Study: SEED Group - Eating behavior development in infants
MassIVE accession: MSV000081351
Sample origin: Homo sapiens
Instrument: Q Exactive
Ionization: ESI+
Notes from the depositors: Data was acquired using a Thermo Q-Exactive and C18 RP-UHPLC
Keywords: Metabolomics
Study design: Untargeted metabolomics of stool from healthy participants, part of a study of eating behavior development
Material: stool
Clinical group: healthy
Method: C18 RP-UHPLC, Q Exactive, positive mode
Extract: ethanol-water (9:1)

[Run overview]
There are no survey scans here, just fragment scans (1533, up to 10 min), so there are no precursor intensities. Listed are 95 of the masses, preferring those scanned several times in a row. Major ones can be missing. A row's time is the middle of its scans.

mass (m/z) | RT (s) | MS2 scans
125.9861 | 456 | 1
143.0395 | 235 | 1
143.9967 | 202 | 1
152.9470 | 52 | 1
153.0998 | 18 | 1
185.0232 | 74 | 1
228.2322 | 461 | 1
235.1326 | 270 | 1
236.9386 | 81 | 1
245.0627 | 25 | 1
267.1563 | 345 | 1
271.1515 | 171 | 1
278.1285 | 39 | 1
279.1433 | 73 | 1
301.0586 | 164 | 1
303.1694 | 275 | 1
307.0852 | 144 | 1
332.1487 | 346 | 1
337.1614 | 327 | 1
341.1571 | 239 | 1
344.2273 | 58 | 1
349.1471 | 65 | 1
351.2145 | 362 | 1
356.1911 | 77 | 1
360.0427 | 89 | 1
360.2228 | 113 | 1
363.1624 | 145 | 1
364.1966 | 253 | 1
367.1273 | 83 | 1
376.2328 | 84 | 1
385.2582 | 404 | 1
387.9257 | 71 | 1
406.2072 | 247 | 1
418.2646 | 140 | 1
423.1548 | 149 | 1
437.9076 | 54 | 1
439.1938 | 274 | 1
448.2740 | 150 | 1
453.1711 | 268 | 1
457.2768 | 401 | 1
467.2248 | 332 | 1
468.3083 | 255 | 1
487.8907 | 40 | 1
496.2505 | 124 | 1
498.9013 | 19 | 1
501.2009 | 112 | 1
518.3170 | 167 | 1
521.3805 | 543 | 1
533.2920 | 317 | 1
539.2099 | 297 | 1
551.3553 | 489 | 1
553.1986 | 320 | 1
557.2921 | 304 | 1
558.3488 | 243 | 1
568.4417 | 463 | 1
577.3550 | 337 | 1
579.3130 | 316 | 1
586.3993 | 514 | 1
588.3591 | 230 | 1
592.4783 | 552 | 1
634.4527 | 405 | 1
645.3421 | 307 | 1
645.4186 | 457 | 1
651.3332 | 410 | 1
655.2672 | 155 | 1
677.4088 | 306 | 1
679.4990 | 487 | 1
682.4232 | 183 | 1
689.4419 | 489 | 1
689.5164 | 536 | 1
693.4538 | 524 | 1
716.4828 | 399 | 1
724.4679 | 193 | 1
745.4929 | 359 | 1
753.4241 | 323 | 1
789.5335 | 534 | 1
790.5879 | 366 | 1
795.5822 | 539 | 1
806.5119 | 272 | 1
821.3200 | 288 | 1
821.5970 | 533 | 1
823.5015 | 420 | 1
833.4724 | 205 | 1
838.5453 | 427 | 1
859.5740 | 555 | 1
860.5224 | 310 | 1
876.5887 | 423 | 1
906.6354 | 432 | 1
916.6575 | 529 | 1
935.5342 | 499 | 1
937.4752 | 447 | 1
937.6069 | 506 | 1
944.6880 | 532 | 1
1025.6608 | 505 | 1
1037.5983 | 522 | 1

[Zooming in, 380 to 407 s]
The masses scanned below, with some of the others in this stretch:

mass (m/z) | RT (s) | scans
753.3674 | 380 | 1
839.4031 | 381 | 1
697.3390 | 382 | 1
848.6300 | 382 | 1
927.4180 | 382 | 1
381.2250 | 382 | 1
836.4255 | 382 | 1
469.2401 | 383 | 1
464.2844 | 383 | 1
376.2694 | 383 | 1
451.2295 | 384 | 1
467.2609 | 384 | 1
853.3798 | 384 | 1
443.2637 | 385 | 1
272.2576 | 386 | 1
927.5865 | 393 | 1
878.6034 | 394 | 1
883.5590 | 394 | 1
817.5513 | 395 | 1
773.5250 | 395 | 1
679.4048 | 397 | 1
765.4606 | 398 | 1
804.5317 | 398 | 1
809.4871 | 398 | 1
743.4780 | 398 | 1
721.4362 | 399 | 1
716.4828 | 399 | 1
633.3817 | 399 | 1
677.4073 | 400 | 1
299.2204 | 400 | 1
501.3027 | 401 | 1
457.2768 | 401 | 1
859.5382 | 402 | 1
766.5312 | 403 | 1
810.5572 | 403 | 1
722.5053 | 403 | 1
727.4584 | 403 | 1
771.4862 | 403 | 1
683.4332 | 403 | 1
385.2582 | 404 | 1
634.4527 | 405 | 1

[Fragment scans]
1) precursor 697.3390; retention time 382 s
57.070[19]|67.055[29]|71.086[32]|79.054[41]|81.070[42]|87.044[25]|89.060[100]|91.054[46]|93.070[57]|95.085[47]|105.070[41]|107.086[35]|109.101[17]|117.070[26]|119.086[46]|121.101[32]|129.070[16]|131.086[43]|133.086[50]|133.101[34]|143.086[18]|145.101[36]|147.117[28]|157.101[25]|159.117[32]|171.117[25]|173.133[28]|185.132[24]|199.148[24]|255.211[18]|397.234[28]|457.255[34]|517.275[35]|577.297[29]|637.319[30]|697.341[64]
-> Losses from the precursor: C2H4O2 to 637.319, C6H12O6 to 517.275. By mass alone: 173.133 C13H17+, 171.117 C13H15+, 159.117 C12H15+, 157.101 C12H13+, 147.117 C11H15+, 145.101 C11H13+, 143.086 C11H11+, 131.086 C10H11+, 129.070 C10H9+, 121.101 C9H13+, 119.086 C9H11+, 117.070 C9H9+, 109.101 C8H13+, 107.086 C8H11+, 105.070 C8H9+, 95.085 C7H11+, 93.070 C7H9+, 91.054 C7H7+, 89.060 C4H9O2+, 87.044 C4H7O2+, 81.070 C6H9+, 79.054 C6H7+, 71.086 C5H11+, 67.055 C5H7+, 57.070 C4H9+. Formula candidates: C30H53N2O16+, score 0.36.

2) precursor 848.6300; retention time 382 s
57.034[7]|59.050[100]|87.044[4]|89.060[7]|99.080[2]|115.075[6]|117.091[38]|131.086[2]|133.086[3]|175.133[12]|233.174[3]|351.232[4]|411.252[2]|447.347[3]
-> [M+NH4]+ of C42H86O15, probably CC(O)COC(C)COC(C)COC(C)COC(C)COC(C)COC(C)COC(C)COC(C)COC(C)COC(C)COC(C)COC(C)COC(C)CO. (p = 0.78).
Chance of each structure for C42H86O15 [M+NH4]+:
  0.78 CC(O)COC(C)COC(C)COC(C)COC(C)COC(C)COC(C)COC(C)COC(C)COC(C)COC(C)COC(C)COC(C)COC(C)CO
  0.22 other
Peak formulas, by exact mass:
  57.034: C3H5O+
  59.050: C3H7O+
  87.044: C4H7O2+
  89.060: C4H9O2+
  115.075: C6H11O2+
  117.091: C6H13O2+
  175.133: C9H19O3+

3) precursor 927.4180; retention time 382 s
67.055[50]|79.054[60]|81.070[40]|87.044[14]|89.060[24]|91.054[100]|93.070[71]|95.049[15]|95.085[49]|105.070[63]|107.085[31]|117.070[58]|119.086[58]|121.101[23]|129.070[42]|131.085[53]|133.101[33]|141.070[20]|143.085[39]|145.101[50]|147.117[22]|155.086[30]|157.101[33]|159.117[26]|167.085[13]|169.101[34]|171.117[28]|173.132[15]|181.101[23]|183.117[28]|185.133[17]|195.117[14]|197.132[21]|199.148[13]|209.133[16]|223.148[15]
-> By mass alone: 173.132 C13H17+, 171.117 C13H15+, 169.101 C13H13+, 159.117 C12H15+, 157.101 C12H13+, 155.086 C12H11+, 147.117 C11H15+, 145.101 C11H13+, 143.085 C11H11+, 141.070 C11H9+, 131.085 C10H11+, 129.070 C10H9+, 121.101 C9H13+, 119.086 C9H11+, 117.070 C9H9+, 107.085 C8H11+, 105.070 C8H9+, 95.085 C7H11+, 95.049 C6H7O+, 93.070 C7H9+, 91.054 C7H7+, 89.060 C4H9O2+, 87.044 C4H7O2+, 81.070 C6H9+, 79.054 C6H7+, 67.055 C5H7+.

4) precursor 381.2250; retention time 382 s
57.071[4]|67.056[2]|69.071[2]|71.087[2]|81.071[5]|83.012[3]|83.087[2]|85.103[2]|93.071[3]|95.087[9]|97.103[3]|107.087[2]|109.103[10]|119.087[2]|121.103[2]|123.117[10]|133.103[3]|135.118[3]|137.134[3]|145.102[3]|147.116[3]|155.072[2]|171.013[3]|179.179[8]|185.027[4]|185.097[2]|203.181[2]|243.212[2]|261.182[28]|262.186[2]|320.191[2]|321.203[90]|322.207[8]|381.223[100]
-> Likely formula C19H34O6 ([M+Na]+, ion C19H34NaO6+). A better scan would help confirm this. (p = 0.91).
Peak formulas, by exact mass:
  123.117: C9H15+
  179.179: C13H23+
  261.182: C15H26NaO2+ (C4H8O4 lost)
  321.203: C17H30NaO4+ (C2H4O2 lost)
  381.223: C19H34NaO6+ (precursor)

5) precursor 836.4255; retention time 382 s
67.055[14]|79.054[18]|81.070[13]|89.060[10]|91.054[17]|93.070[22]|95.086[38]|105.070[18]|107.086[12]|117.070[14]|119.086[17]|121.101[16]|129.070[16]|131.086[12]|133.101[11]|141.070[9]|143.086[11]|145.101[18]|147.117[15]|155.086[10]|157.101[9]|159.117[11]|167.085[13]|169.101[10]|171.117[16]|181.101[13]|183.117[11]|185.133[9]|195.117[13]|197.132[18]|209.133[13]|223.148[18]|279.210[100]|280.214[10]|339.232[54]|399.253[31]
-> By mass alone: 171.117 C13H15+, 169.101 C13H13+, 159.117 C12H15+, 157.101 C12H13+, 155.086 C12H11+, 147.117 C11H15+, 145.101 C11H13+, 143.086 C11H11+, 141.070 C11H9+, 131.086 C10H11+, 129.070 C10H9+, 121.101 C9H13+, 119.086 C9H11+, 117.070 C9H9+, 107.086 C8H11+, 105.070 C8H9+, 95.086 C7H11+, 93.070 C7H9+, 91.054 C7H7+, 89.060 C4H9O2+, 81.070 C6H9+, 79.054 C6H7+, 67.055 C5H7+.

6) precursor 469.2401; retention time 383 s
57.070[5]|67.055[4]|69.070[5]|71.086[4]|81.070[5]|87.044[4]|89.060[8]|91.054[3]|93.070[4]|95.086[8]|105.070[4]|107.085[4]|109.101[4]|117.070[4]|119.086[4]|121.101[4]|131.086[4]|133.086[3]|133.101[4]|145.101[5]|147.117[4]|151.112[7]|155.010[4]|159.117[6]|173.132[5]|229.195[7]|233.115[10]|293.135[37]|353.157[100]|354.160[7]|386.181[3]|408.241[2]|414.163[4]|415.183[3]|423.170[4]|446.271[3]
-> Likely formula C22H38O9 ([M+Na]+, ion C22H38NaO9+). (p = 0.90).
Peak formulas, by exact mass:
  57.070: C4H9+
  69.070: C5H9+
  71.086: C5H11+
  81.070: C6H9+
  89.060: C4H9O2+
  93.070: C7H9+
  95.086: C7H11+
  131.086: C10H11+
  145.101: C11H13+
  151.112: C10H15O+
  159.117: C12H15+
  173.132: C13H17+
  229.195: C17H25+
  233.115: C12H18NaO3+
  293.135: C14H22NaO5+ (C8H16O4 lost)
  353.157: C16H26NaO7+ (C6H12O2 lost)

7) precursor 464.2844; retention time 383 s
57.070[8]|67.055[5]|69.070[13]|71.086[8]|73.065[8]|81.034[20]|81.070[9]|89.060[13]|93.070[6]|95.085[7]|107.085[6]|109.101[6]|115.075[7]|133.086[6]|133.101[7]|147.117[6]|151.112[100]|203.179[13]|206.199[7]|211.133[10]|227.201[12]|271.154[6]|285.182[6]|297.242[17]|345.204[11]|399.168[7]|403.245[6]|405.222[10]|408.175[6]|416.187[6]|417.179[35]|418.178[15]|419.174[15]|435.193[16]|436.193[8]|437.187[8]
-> Appears at about the same time as scan 6, and together they fit one molecule, C22H38O9, as [M+Na]+ there and [M+NH4]+ here. That would make the ion C22H42NO9+.
Peak formulas, by exact mass:
  57.070: C4H9+
  67.055: C5H7+
  69.070: C5H9+
  71.086: C5H11+
  73.065: C4H9O+
  81.034: C5H5O+
  81.070: C6H9+
  89.060: C4H9O2+
  93.070: C7H9+
  95.085: C7H11+
  107.085: C8H11+
  109.101: C8H13+
  115.075: C6H11O2+
  147.117: C11H15+
  151.112: C10H15O+
  203.179: C15H23+
  211.133: C12H19O3+
  227.201: C14H27O2+
  271.154: C14H23O5+ (C8H19NO4 lost)
  297.242: C18H33O3+ (C4H9NO6 lost)

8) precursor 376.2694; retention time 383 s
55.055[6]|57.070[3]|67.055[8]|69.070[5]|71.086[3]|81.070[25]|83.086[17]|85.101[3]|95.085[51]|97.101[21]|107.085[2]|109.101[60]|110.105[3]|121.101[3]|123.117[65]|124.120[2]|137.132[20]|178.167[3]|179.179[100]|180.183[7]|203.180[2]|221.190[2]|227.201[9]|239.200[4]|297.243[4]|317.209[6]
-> Appears at about the same time as scan 4, and the two masses fit one molecule, C19H34O6, as [M+Na]+ there and [M+NH4]+ here. That would make the ion C19H38NO6+.
Chance of each structure for C19H34O6 [M+NH4]+:
  0.08 (8,10-diacetyloxy-5,7,9-trimethyldecyl) acetate, CC(=O)OCCCCC(C)CC(C)C(OC(C)=O)C(C)COC(C)=O
  0.06 2,2-bis(acetyloxymethyl)undecyl acetate, CCCCCCCCCC(COC(C)=O)(COC(C)=O)COC(C)=O
  0.03 CCCCCCCCCCC(OC(C)=O)C(COC(C)=O)OC(C)=O (in silico)
  0.83 other
Peak formulas, by exact mass:
  55.055: C4H7+
  67.055: C5H7+
  69.070: C5H9+
  81.070: C6H9+
  83.086: C6H11+
  95.085: C7H11+
  97.101: C7H13+
  109.101: C8H13+
  123.117: C9H15+
  137.132: C10H17+
  179.179: C13H23+ (C6H15NO6 lost)
  227.201: C14H27O2+ (C5H11NO4 lost)
  239.200: C15H27O2+ (C4H11NO4 lost)

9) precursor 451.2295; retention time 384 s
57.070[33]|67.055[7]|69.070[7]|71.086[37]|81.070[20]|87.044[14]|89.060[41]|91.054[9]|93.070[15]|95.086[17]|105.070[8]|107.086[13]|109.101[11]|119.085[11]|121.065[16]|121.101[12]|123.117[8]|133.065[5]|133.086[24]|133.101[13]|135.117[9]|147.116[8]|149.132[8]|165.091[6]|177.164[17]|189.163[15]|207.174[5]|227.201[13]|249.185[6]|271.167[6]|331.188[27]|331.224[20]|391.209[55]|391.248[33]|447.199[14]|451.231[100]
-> Likely formula C22H36O8 ([M+Na]+, ion C22H36NaO8+). (p = 0.98).
Peak formulas, by exact mass:
  57.070: C4H9+
  67.055: C5H7+
  69.070: C5H9+
  71.086: C5H11+
  81.070: C6H9+
  87.044: C4H7O2+
  89.060: C4H9O2+
  91.054: C7H7+
  93.070: C7H9+
  95.086: C7H11+
  105.070: C8H9+
  107.086: C8H11+
  109.101: C8H13+
  119.085: C9H11+
  121.065: C8H9O+
  121.101: C9H13+
  123.117: C9H15+
  133.065: C9H9O+
  135.117: C10H15+
  147.116: C11H15+
  149.132: C11H17+
  165.091: C10H13O2+
  177.164: C13H21+
  189.163: C14H21+
  207.174: C14H23O+
  227.201: C14H27O2+
  249.185: C16H25O2+
  271.167: C16H24NaO2+ (C6H12O6 lost)
  331.188: C18H28NaO4+ (C4H8O4 lost)
  331.224: C19H32NaO3+ (C3H4O5 lost)
  391.209: C20H32NaO6+ (C2H4O2 lost)
  451.231: C22H36NaO8+ (precursor)

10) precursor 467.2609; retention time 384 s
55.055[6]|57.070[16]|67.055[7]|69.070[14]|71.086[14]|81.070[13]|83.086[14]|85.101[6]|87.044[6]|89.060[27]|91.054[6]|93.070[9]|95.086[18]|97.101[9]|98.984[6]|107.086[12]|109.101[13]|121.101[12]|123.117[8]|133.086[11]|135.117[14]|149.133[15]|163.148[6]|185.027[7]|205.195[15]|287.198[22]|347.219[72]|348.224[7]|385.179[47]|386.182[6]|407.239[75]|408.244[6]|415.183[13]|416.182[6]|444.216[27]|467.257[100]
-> Losses from the precursor: C2H4O2 to 407.239, C6H12O6 to 287.198. By mass alone: 163.148 C12H19+, 149.133 C11H17+, 135.117 C10H15+, 123.117 C9H15+, 121.101 C9H13+, 109.101 C8H13+, 107.086 C8H11+, 97.101 C7H13+, 95.086 C7H11+, 93.070 C7H9+, 91.054 C7H7+, 89.060 C4H9O2+, 87.044 C4H7O2+, 85.101 C6H13+, 83.086 C6H11+, 81.070 C6H9+, 71.086 C5H11+, 69.070 C5H9+, 67.055 C5H7+, 57.070 C4H9+, 55.055 C4H7+.

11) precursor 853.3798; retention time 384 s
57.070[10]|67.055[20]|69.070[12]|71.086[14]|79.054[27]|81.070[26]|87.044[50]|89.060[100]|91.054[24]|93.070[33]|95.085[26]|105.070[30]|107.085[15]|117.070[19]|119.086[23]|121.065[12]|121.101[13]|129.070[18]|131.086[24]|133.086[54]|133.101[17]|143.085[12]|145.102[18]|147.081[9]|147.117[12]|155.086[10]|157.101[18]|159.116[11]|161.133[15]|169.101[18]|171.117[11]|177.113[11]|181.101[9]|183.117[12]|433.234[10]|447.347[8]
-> By mass alone: 171.117 C13H15+, 169.101 C13H13+, 161.133 C12H17+, 159.116 C12H15+, 157.101 C12H13+, 155.086 C12H11+, 147.117 C11H15+, 145.102 C11H13+, 143.085 C11H11+, 131.086 C10H11+, 129.070 C10H9+, 121.101 C9H13+, 121.065 C8H9O+, 119.086 C9H11+, 117.070 C9H9+, 107.085 C8H11+, 105.070 C8H9+, 95.085 C7H11+, 93.070 C7H9+, 91.054 C7H7+, 89.060 C4H9O2+, 87.044 C4H7O2+, 81.070 C6H9+, 79.054 C6H7+, 71.086 C5H11+, 69.070 C5H9+, 67.055 C5H7+, 57.070 C4H9+.

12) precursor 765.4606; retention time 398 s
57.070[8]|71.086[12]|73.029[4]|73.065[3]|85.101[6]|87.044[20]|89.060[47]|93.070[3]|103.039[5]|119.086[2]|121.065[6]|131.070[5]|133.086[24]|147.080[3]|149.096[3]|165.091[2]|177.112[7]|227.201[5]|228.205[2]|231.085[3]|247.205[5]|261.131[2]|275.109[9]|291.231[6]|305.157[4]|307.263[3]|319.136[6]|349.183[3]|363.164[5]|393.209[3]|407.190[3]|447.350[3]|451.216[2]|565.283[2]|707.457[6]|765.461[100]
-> [M+Na]+ of C36H70O15; a weak lead is CCCCCCCCCCCC(=O)OCCOCCOCCOCCOCCOCCOCCOCCOCCOCCOCCOCC(=O)O or something close to it. (p = 0.55).
Peak formulas, by exact mass:
  57.070: C4H9+
  71.086: C5H11+
  73.029: C3H5O2+
  73.065: C4H9O+
  85.101: C6H13+
  87.044: C4H7O2+
  89.060: C4H9O2+
  93.070: C7H9+
  103.039: C4H7O3+
  119.086: C9H11+
  121.065: C8H9O+
  131.070: C6H11O3+
  147.080: C10H11O+
  149.096: C10H13O+
  165.091: C10H13O2+
  177.112: C8H17O4+
  227.201: C14H27O2+
  231.085: C8H16NaO6+
  247.205: C17H27O+
  261.131: C10H22NaO6+
  275.109: C10H20NaO7+
  291.231: C19H31O2+
  305.157: C12H26NaO7+
  307.263: C20H35O2+
  319.136: C12H24NaO8+
  349.183: C14H30NaO8+
  393.209: C16H34NaO9+
  565.283: C24H46NaO13+
  765.461: C36H70NaO15+ (precursor)

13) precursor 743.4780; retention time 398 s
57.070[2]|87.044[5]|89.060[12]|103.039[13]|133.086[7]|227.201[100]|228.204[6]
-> Elutes with scan 12, and together they fit one molecule, C36H70O15, as [M+Na]+ there and [M+H]+ here. That would make the ion C36H71O15+.
Peak formulas, by exact mass:
  87.044: C4H7O2+
  89.060: C4H9O2+
  103.039: C4H7O3+
  227.201: C14H27O2+

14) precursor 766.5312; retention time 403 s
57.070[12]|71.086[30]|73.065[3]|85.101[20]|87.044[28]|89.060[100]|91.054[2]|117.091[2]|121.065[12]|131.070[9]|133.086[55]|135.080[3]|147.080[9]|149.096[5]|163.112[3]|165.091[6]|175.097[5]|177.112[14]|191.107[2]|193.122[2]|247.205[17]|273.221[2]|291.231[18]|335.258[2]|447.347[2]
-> [M+NH4]+ of C39H72O13; a weak lead is CCCCCCCCCc1ccc(OCCOCCOCCOCCOCCOCCOCCOCCOCCOCCOCCOCCO)cc1 or something close to it. (p = 0.52).
Chance of each structure for C39H72O13 [M+NH4]+:
  0.33 CCCCCCCCCc1ccc(OCCOCCOCCOCCOCCOCCOCCOCCOCCOCCOCCOCCO)cc1
  0.04 CCCCCCC(C)(C)c1ccc(OCCOCCOCCOCCOCCOCCOCCOCCOCCOCCOCCOCCO)cc1
  0.63 other
Peak formulas, by exact mass:
  57.070: C4H9+
  71.086: C5H11+
  85.101: C6H13+
  87.044: C4H7O2+
  89.060: C4H9O2+
  121.065: C8H9O+
  131.070: C6H11O3+
  147.080: C10H11O+
  149.096: C10H13O+
  165.091: C10H13O2+
  175.097: C8H15O4+
  177.112: C8H17O4+
  247.205: C17H27O+
  291.231: C19H31O2+

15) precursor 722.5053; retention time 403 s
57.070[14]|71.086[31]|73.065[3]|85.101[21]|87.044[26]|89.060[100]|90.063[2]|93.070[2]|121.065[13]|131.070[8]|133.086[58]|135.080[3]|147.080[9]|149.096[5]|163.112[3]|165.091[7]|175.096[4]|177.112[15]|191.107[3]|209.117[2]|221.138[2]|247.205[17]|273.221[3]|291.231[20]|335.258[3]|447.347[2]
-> [M+NH4]+ of C37H68O12; a weak lead is CCCCCCCCCc1ccc(OCCOCCOCCOCCOCCOCCOCCOCCOCCOCCOCCO)cc1 or something close to it. (p = 0.53).
Chance of each structure for C37H68O12 [M+NH4]+:
  0.37 CCCCCCCCCc1ccc(OCCOCCOCCOCCOCCOCCOCCOCCOCCOCCOCCO)cc1
  0.11 CCCCCCC(C)(C)c1ccc(OCCOCCOCCOCCOCCOCCOCCOCCOCCOCCOCCO)cc1
  0.06 CCC(C)CCC(CC)c1ccc(OCCOCCOCCOCCOCCOCCOCCOCCOCCOCCOCCO)cc1
  0.46 other
Peak formulas, by exact mass:
  57.070: C4H9+
  71.086: C5H11+
  85.101: C6H13+
  87.044: C4H7O2+
  89.060: C4H9O2+
  121.065: C8H9O+
  131.070: C6H11O3+
  147.080: C10H11O+
  149.096: C10H13O+
  165.091: C10H13O2+
  175.096: C8H15O4+
  177.112: C8H17O4+
  247.205: C17H27O+
  291.231: C19H31O2+

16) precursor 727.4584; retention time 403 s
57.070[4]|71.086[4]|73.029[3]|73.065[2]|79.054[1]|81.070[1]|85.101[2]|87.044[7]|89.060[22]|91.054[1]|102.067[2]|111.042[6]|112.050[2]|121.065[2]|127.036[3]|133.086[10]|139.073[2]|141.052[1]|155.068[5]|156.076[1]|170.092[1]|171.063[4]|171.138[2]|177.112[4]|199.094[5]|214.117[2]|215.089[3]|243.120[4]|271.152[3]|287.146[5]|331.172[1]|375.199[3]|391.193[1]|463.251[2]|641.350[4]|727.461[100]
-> Elutes with scan 15, and the two masses fit one molecule, C37H68O12, as [M+NH4]+ there and [M+Na]+ here. That would make the ion C37H68NaO12+.
Chance of each structure for C37H68O12 [M+Na]+:
  0.11 CCCCCCC(C)(C)c1ccc(OCCOCCOCCOCCOCCOCCOCCOCCOCCOCCOCCO)cc1
  0.11 CCCCCCCCCc1ccc(OCCOCCOCCOCCOCCOCCOCCOCCOCCOCCOCCO)cc1
  0.78 other
Peak formulas, by exact mass:
  57.070: C4H9+
  71.086: C5H11+
  73.029: C3H5O2+
  73.065: C4H9O+
  79.054: C6H7+
  81.070: C6H9+
  85.101: C6H13+
  87.044: C4H7O2+
  89.060: C4H9O2+
  91.054: C7H7+
  111.042: C4H8NaO2+
  121.065: C8H9O+
  127.036: C4H8NaO3+
  139.073: C6H12NaO2+
  141.052: C5H10NaO3+
  155.068: C6H12NaO3+
  171.063: C6H12NaO4+
  171.138: C10H19O2+
  177.112: C8H17O4+
  199.094: C8H16NaO4+
  215.089: C8H16NaO5+
  243.120: C10H20NaO5+
  271.152: C12H24NaO5+
  287.146: C12H24NaO6+
  331.172: C14H28NaO7+
  375.199: C16H32NaO8+
  391.193: C16H32NaO9+
  463.251: C20H40NaO10+
  641.350: C31H54NaO12+ (C6H14 lost)
  727.461: C37H68NaO12+ (precursor)

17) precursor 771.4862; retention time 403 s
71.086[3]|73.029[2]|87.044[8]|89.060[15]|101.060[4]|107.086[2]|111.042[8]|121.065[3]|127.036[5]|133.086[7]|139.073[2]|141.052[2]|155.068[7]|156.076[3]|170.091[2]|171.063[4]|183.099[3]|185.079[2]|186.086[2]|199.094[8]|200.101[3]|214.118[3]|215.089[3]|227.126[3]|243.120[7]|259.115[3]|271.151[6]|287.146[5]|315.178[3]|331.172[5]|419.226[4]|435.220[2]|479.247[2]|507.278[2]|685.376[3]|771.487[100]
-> Elutes with scan 14, and together they fit one molecule, C39H72O13, as [M+NH4]+ there and [M+Na]+ here. The ion is then C39H72NaO13+.
Chance of each structure for C39H72O13 [M+Na]+:
  0.14 CCCCCCC(C)(C)c1ccc(OCCOCCOCCOCCOCCOCCOCCOCCOCCOCCOCCOCCO)cc1
  0.11 CCCCCCCCCc1ccc(OCCOCCOCCOCCOCCOCCOCCOCCOCCOCCOCCOCCO)cc1
  0.75 other
Peak formulas, by exact mass:
  71.086: C5H11+
  73.029: C3H5O2+
  87.044: C4H7O2+
  89.060: C4H9O2+
  101.060: C5H9O2+
  107.086: C8H11+
  111.042: C4H8NaO2+
  121.065: C8H9O+
  127.036: C4H8NaO3+
  139.073: C6H12NaO2+
  141.052: C5H10NaO3+
  155.068: C6H12NaO3+
  171.063: C6H12NaO4+
  183.099: C8H16NaO3+
  185.079: C7H14NaO4+
  199.094: C8H16NaO4+
  215.089: C8H16NaO5+
  227.126: C10H20NaO4+
  243.120: C10H20NaO5+
  259.115: C10H20NaO6+
  271.151: C12H24NaO5+
  287.146: C12H24NaO6+
  315.178: C14H28NaO6+
  331.172: C14H28NaO7+
  435.220: C18H36NaO10+
  479.247: C20H40NaO11+
  507.278: C22H44NaO11+
  685.376: C33H58NaO13+ (C6H14 lost)
  771.487: C39H72NaO13+ (precursor)

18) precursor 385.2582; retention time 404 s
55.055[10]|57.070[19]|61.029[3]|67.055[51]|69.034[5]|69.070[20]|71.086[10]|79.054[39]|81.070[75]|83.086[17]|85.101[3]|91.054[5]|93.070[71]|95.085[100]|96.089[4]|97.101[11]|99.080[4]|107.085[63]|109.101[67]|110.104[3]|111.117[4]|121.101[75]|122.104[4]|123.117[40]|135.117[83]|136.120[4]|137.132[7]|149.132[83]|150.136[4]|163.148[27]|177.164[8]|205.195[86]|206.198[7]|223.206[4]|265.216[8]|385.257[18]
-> Likely formula C21H36O6 ([M+H]+, ion C21H37O6+). (p = 0.85).
Peak formulas, by exact mass:
  55.055: C4H7+
  57.070: C4H9+
  67.055: C5H7+
  69.034: C4H5O+
  69.070: C5H9+
  71.086: C5H11+
  79.054: C6H7+
  81.070: C6H9+
  83.086: C6H11+
  91.054: C7H7+
  93.070: C7H9+
  95.085: C7H11+
  97.101: C7H13+
  107.085: C8H11+
  109.101: C8H13+
  111.117: C8H15+
  121.101: C9H13+
  123.117: C9H15+
  135.117: C10H15+
  137.132: C10H17+
  149.132: C11H17+
  163.148: C12H19+
  177.164: C13H21+
  205.195: C15H25+ (C6H12O6 lost)
  223.206: C15H27O+ (C6H10O5 lost)
  265.216: C17H29O2+ (C4H8O4 lost)
  385.257: C21H37O6+ (precursor)

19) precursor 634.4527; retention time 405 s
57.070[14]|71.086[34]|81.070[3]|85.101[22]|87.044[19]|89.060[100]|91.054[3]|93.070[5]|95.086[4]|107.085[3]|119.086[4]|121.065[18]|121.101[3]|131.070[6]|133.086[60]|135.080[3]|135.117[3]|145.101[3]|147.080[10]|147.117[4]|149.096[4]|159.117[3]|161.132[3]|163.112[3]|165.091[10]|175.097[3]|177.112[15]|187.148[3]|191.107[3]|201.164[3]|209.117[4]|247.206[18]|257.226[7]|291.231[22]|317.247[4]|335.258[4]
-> C33H60O10, seen as [M+NH4]+. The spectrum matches Nonoxynol-9, CCCCCCCCCc1ccc(OCCOCCOCCOCCOCCOCCOCCOCCOCCO)cc1 (MSI level 2).
Peak formulas, by exact mass:
  57.070: C4H9+
  71.086: C5H11+
  85.101: C6H13+
  87.044: C4H7O2+
  89.060: C4H9O2+
  91.054: C7H7+ benzyl/tropylium
  93.070: C7H9+
  119.086: C9H11+
  121.065: C8H9O+
  131.070: C6H11O3+
  135.080: C9H11O+
  147.080: C10H11O+
  149.096: C10H13O+
  163.112: C11H15O+
  165.091: C10H13O2+
  175.097: C8H15O4+
  177.112: C8H17O4+
  191.107: C12H15O2+
  209.117: C12H17O3+
  247.206: C17H27O+
  291.231: C19H31O2+
  335.258: C21H35O3+

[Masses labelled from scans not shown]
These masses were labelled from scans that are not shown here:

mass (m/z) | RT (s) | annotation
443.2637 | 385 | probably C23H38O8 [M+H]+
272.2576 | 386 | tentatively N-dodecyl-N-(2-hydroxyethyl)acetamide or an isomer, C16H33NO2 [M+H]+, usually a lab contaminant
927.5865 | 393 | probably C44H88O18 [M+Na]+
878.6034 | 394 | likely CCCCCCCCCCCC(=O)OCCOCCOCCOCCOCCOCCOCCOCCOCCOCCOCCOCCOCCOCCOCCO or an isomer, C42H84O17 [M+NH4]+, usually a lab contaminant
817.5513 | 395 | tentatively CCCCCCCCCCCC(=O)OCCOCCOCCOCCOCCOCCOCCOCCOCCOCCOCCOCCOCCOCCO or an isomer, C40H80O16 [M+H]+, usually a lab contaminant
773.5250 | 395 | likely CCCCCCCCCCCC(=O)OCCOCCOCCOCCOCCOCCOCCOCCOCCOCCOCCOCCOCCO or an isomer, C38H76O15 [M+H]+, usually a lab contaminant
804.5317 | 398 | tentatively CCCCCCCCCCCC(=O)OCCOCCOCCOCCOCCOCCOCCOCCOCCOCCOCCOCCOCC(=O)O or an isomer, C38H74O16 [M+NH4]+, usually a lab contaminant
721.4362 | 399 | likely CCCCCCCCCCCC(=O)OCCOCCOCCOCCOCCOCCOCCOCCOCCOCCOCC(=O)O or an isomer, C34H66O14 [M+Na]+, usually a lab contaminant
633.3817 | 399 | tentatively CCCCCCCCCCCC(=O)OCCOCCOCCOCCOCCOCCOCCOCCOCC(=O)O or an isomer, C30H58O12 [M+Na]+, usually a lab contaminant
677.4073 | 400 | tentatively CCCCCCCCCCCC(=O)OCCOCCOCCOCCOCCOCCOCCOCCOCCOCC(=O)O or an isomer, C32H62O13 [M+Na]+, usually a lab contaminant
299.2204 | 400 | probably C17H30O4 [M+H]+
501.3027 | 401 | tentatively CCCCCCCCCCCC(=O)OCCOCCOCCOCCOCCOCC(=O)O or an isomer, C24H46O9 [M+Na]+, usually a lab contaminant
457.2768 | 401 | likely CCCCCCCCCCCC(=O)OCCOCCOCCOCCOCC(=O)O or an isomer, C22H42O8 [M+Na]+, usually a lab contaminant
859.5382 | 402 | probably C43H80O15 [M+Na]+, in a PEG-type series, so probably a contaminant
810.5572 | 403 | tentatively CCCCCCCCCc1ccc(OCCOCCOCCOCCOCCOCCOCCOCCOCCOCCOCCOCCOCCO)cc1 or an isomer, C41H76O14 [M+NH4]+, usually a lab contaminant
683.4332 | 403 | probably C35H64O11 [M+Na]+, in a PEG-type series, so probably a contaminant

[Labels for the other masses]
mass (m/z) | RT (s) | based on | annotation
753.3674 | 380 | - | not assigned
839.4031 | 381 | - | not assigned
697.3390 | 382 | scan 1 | not assigned
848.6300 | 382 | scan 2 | likely CC(O)COC(C)COC(C)COC(C)COC(C)COC(C)COC(C)COC(C)COC(C)COC(C)COC(C)COC(C)COC(C)COC(C)CO, C42H86O15 [M+NH4]+, usually a lab contaminant
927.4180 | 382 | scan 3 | not assigned
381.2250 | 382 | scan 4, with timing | probably [M+Na]+ of the molecule that gives 376.2694 (C19H34O6)
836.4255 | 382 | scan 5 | not assigned
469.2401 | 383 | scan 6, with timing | probably [M+Na]+ of the molecule that gives 464.2844 (C22H38O9)
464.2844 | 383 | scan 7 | probably C22H38O9 [M+NH4]+
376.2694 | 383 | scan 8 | probably C19H34O6 [M+NH4]+
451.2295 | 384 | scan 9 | probably C22H36O8 [M+Na]+
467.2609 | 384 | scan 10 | not assigned
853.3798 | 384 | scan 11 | not assigned
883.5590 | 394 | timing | probably [M+Na]+ of the molecule that gives 878.6034 (C42H84O17), usually a lab contaminant
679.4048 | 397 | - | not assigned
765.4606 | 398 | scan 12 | tentatively CCCCCCCCCCCC(=O)OCCOCCOCCOCCOCCOCCOCCOCCOCCOCCOCCOCC(=O)O or an isomer, C36H70O15 [M+Na]+, usually a lab contaminant
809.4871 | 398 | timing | probably [M+Na]+ of the molecule that gives 804.5317 (C38H74O16), usually a lab contaminant
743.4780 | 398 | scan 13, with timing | probably [M+H]+ of the molecule that gives 765.4606 (C36H70O15), usually a lab contaminant
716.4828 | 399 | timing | probably [M+NH4]+ of the molecule that gives 721.4362 (C34H66O14), usually a lab contaminant
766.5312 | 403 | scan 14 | tentatively CCCCCCCCCc1ccc(OCCOCCOCCOCCOCCOCCOCCOCCOCCOCCOCCOCCO)cc1 or an isomer, C39H72O13 [M+NH4]+, usually a lab contaminant
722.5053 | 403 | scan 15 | tentatively CCCCCCCCCc1ccc(OCCOCCOCCOCCOCCOCCOCCOCCOCCOCCOCCO)cc1 or an isomer, C37H68O12 [M+NH4]+, usually a lab contaminant
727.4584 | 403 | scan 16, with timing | probably [M+Na]+ of the molecule that gives 722.5053 (C37H68O12), usually a lab contaminant
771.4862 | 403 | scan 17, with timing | probably [M+Na]+ of the molecule that gives 766.5312 (C39H72O13), usually a lab contaminant
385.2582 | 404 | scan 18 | probably C21H36O6 [M+H]+
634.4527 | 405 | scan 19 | putatively Nonoxynol-9, C33H60O10 [M+NH4]+, usually a lab contaminant

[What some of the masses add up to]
- At 383 s, 2 masses probably come from one molecule, C22H38O9: 464.2844 [M+NH4]+ and 469.2401 [M+Na]+.
- At 383 s, 2 masses probably come from one molecule, C19H34O6: 376.2694 [M+NH4]+ and 381.2250 [M+Na]+.
- At 394 s, 2 masses probably come from one molecule, likely CCCCCCCCCCCC(=O)OCCOCCOCCOCCOCCOCCOCCOCCOCCOCCOCCOCCOCCOCCOCCO or an isomer (C42H84O17), usually a lab contaminant: 878.6034 [M+NH4]+ and 883.5590 [M+Na]+.
- At 398 s, 2 masses probably come from one molecule, tentatively CCCCCCCCCCCC(=O)OCCOCCOCCOCCOCCOCCOCCOCCOCCOCCOCCOCC(=O)O or an isomer (C36H70O15), usually a lab contaminant: 765.4606 [M+Na]+ and 743.4780 [M+H]+.
- At 398 s, 2 masses probably come from one molecule, tentatively CCCCCCCCCCCC(=O)OCCOCCOCCOCCOCCOCCOCCOCCOCCOCCOCCOCCOCC(=O)O or an isomer (C38H74O16), usually a lab contaminant: 804.5317 [M+NH4]+ and 809.4871 [M+Na]+.
- At 399 s, 2 masses probably come from one molecule, likely CCCCCCCCCCCC(=O)OCCOCCOCCOCCOCCOCCOCCOCCOCCOCCOCC(=O)O or an isomer (C34H66O14), usually a lab contaminant: 721.4362 [M+Na]+ and 716.4828 [M+NH4]+.
- At 403 s, 2 masses probably come from one molecule, tentatively CCCCCCCCCc1ccc(OCCOCCOCCOCCOCCOCCOCCOCCOCCOCCOCCOCCO)cc1 or an isomer (C39H72O13), usually a lab contaminant: 766.5312 [M+NH4]+ and 771.4862 [M+Na]+.
- At 403 s, 2 masses probably come from one molecule, tentatively CCCCCCCCCc1ccc(OCCOCCOCCOCCOCCOCCOCCOCCOCCOCCOCCO)cc1 or an isomer (C37H68O12), usually a lab contaminant: 722.5053 [M+NH4]+ and 727.4584 [M+Na]+.